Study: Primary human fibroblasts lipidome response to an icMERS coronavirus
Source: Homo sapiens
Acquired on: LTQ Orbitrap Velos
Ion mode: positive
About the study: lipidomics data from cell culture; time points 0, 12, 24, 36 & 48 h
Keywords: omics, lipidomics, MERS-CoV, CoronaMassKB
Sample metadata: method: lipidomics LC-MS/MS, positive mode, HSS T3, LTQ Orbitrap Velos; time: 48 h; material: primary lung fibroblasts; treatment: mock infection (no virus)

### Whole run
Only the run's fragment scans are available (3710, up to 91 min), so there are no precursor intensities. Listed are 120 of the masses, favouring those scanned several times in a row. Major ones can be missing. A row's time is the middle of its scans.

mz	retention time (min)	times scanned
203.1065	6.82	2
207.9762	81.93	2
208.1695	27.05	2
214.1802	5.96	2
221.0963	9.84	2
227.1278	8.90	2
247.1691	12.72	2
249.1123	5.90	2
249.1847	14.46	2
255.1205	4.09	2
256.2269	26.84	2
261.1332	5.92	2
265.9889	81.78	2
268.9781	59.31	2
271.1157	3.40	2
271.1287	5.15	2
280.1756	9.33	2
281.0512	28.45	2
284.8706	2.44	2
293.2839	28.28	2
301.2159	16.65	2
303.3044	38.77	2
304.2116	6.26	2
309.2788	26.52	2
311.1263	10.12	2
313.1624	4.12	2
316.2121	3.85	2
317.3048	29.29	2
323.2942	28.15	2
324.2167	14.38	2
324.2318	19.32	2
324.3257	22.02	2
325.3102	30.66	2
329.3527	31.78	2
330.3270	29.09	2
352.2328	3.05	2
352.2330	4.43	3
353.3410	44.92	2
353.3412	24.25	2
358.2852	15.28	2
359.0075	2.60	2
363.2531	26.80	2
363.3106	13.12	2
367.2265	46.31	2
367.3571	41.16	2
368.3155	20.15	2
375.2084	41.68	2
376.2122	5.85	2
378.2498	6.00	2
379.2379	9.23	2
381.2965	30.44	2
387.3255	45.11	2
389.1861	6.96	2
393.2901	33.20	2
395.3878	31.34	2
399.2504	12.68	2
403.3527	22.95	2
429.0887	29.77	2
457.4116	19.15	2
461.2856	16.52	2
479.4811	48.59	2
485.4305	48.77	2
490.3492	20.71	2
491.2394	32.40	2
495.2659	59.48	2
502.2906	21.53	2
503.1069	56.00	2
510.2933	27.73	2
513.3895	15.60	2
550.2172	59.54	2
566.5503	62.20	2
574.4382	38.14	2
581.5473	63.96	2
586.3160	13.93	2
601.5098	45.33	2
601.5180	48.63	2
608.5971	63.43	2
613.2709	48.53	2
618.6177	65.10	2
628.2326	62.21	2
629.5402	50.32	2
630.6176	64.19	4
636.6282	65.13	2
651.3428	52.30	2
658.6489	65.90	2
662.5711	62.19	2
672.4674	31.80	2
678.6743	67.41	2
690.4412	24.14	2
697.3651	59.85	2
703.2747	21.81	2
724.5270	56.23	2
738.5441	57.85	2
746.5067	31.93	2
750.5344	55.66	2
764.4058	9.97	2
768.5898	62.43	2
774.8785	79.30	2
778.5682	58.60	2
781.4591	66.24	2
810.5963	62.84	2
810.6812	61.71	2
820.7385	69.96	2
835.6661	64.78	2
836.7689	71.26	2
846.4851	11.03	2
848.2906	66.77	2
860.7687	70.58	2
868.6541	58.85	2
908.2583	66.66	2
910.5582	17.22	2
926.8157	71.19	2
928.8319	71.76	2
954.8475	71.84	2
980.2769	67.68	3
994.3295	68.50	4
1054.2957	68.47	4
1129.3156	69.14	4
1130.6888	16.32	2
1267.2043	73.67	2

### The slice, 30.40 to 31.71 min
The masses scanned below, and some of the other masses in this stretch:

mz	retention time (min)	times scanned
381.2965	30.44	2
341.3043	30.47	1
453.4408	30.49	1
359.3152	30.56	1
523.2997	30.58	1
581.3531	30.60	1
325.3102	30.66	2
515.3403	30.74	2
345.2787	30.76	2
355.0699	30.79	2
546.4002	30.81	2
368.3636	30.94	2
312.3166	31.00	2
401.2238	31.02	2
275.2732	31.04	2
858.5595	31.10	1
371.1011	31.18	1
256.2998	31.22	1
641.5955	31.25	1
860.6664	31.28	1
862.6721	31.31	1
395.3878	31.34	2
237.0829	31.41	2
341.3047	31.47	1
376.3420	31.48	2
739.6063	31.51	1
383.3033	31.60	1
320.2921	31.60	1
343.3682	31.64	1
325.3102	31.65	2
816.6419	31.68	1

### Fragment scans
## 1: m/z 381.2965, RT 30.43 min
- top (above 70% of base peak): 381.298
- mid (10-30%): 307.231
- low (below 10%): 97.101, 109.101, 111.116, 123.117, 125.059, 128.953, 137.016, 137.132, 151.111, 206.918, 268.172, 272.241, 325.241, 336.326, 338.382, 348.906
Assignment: Ion formula probably C21H42NaO4+. This scan alone may not settle the call.

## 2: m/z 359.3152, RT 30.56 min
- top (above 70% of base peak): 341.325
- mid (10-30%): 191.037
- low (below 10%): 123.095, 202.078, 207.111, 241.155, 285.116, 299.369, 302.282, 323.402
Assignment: Ion formula probably C21H43O4+. This scan alone may not settle the call.

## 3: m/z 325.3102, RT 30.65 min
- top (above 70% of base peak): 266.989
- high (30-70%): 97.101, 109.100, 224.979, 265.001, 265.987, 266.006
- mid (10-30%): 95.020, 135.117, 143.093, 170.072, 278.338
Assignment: The ion is C21H41O2+. This scan alone may not settle the call.

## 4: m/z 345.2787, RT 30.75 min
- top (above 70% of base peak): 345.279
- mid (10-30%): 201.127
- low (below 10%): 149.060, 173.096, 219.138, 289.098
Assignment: Fragment formulas: 219.138 C14H19O2+, 201.127 C14H17O+, 173.096 C12H13O+. The ion is C23H37O2+.

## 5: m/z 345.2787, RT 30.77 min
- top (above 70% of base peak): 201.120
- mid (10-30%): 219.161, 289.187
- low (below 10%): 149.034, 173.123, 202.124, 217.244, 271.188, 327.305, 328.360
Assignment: The ion is C23H37O2+. This scan alone may not settle the call. Much of the strong signal is not assigned to this ion.

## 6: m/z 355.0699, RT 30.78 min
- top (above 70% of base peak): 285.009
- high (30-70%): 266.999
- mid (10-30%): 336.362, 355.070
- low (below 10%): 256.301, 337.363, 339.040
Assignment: Reads as siloxane background ion.

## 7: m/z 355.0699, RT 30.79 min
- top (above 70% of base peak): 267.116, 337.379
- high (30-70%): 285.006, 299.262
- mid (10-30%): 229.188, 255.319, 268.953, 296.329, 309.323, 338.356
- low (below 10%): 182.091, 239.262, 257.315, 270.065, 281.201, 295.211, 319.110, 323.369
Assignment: Reads as siloxane background ion. This scan alone may not settle the call.

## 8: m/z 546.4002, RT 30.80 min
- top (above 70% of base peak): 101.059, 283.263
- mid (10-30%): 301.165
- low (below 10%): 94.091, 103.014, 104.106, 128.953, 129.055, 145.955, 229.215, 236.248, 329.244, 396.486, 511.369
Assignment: Fragments with one fitting formula: 129.055 C6H9O3+, 101.059 C5H9O2+.

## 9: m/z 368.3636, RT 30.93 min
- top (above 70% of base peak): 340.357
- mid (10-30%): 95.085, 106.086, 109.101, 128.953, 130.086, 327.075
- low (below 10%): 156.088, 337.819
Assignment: Ranked ion formulas (unconfirmed): C22H46N3O+ 0.18. Fragments with one fitting formula: 109.101 C8H13+, 106.086 C4H12NO2+, 95.085 C7H11+.

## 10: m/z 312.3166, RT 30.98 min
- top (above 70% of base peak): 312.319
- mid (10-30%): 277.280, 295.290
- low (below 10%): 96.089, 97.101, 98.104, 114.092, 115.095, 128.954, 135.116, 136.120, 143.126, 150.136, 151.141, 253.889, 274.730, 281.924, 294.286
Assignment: Precursor loses NH3 to 295.290, H2O + NH3 to 277.280. Fragments with one fitting formula: 97.101 C7H13+.

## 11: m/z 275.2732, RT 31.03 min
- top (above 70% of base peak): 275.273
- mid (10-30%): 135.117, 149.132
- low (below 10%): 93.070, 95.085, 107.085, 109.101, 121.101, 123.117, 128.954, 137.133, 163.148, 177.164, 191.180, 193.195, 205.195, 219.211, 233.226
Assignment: Fragment formulas: 149.132 C11H17+, 135.117 C10H15+. The ion is C20H35+. Class: Unsaturated hydrocarbons.

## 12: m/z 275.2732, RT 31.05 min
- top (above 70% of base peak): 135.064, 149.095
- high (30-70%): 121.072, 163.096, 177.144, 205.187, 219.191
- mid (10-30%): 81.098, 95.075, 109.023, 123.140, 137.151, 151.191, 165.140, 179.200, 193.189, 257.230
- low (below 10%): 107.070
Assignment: The ion is C20H35+. This scan alone may not settle the call. Much of the strong signal is not assigned to this ion.

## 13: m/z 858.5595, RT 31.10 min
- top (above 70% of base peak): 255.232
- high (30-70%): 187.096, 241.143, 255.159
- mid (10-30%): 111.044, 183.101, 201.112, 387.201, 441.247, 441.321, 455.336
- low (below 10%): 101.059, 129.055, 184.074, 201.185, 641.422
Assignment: Fragments with one fitting formula: 129.055 C6H9O3+, 111.044 C6H7O2+.

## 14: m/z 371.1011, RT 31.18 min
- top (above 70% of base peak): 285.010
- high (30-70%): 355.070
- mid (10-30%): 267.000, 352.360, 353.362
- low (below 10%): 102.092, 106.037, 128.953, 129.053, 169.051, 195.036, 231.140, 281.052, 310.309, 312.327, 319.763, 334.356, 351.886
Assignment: Reads as siloxane background ion.

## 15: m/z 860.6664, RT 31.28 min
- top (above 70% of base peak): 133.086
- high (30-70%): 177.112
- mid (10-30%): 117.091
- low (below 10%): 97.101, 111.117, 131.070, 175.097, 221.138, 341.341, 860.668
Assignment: Peaks explained: 221.138 C10H21O5+, 177.112 C8H17O4+, 133.086 C6H13O3+, 131.070 C6H11O3+, 117.091 C6H13O2+, 97.101 C7H13+. Tentatively CCCCCCCCCCCCCCCCCCOCCOCCOCCOCCOCCOCCOCCOCCOCCOCCOCCOCCOCCO or a related isomer (C44H90O14, [M+NH4]+).
Possible structures for C44H90O14 [M+NH4]+ (probability):
  CCCCCCCCCCCCCCCCCCOCCOCCOCCOCCOCCOCCOCCOCCOCCOCCOCCOCCOCCO 33%
  something else 67%

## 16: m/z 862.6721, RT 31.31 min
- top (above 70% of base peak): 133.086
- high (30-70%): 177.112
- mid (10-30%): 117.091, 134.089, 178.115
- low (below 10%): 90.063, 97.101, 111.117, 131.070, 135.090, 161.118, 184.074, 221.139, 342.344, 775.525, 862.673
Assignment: Ion C44H94NO14+, likely [M+NH4]+ of C44H90O14; structure open. What was isolated is the M+2 isotope of that ion.

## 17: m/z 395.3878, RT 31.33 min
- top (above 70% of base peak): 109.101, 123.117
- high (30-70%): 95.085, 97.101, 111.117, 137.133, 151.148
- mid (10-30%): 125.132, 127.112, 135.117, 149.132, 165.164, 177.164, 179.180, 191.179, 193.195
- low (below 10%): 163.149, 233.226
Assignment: Fragment formulas: 123.117 C9H15+, 109.101 C8H13+. Ion C26H51O2+, likely [M+H]+ of C26H50O2; structure open.

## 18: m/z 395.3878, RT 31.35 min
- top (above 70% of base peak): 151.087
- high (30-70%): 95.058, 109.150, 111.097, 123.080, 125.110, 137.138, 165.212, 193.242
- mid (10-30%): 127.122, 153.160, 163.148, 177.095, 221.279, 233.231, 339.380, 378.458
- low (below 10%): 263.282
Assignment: The ion is C26H51O2+. This scan alone may not settle the call. Much of the strong signal is not assigned to this ion.

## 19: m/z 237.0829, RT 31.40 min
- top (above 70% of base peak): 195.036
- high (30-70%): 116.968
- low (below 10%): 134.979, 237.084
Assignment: Reads as inorganic or metal-containing ion.

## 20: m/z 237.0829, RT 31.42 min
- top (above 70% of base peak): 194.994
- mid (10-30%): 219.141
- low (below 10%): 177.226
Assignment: Reads as inorganic or metal-containing ion. This scan alone may not settle the call.

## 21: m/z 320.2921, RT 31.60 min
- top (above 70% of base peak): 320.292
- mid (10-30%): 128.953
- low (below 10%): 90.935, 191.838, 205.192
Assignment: The ion is C19H39NNaO+. This ion alone may not settle the call.

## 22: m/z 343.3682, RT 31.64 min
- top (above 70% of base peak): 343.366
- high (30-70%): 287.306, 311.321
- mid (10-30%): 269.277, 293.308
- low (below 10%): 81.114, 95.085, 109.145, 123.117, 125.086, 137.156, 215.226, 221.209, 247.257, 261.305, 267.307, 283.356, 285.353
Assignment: Precursor loses C4H8 to 287.306. Fragments with one fitting formula: 123.117 C9H15+.

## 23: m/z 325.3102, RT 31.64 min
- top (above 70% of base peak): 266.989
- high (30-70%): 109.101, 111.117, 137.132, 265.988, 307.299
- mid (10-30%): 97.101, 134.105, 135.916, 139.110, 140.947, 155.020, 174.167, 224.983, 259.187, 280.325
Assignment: The ion is C21H41O2+. This scan alone may not settle the call.

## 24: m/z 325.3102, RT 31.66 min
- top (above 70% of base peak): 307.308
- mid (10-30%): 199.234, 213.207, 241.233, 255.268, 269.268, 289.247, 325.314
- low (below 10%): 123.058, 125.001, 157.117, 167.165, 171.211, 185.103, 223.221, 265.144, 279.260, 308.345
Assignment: The ion is C21H41O2+. This scan alone may not settle the call. Much of the strong signal is not assigned to this ion.

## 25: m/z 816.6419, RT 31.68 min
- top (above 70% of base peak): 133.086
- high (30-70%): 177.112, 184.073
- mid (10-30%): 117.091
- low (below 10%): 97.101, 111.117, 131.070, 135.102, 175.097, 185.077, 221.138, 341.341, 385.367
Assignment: Fragments with one fitting formula: 133.086 C6H13O3+, 131.070 C6H11O3+, 117.091 C6H13O2+, 97.101 C7H13+.

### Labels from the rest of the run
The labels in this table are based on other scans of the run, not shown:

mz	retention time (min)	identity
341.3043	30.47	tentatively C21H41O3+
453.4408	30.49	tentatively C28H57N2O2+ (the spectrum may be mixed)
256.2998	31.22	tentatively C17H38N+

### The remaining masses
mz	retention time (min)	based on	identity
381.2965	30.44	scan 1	tentatively C21H42NaO4+
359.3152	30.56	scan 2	tentatively C21H43O4+
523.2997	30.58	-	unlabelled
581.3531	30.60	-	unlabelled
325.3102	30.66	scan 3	probably C21H41O2+
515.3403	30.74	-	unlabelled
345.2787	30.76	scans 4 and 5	C23H37O2+
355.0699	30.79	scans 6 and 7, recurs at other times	probably a siloxane background ion (perhaps background, or a peak's tail)
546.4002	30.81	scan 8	unlabelled
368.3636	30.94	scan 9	unlabelled
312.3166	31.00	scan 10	unlabelled
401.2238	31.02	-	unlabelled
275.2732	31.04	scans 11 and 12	C20H35+
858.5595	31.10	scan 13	unlabelled
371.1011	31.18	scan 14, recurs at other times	probably a siloxane background ion (perhaps background, or a peak's tail)
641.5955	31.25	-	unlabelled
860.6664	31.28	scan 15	tentatively CCCCCCCCCCCCCCCCCCOCCOCCOCCOCCOCCOCCOCCOCCOCCOCCOCCOCCOCCO or an isomer, C44H90O14 [M+NH4]+, usually a lab contaminant
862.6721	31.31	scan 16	perhaps an isotope peak of C44H94NO14+
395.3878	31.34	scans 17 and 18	probably C26H50O2 [M+H]+
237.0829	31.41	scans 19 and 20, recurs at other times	probably an inorganic or metal-containing ion (perhaps background, or a peak's tail)
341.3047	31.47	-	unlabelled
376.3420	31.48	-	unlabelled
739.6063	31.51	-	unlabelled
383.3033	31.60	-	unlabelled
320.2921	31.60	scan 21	probably C19H39NNaO+
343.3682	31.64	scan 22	unlabelled
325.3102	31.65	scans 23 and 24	probably C21H41O2+
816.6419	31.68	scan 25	unlabelled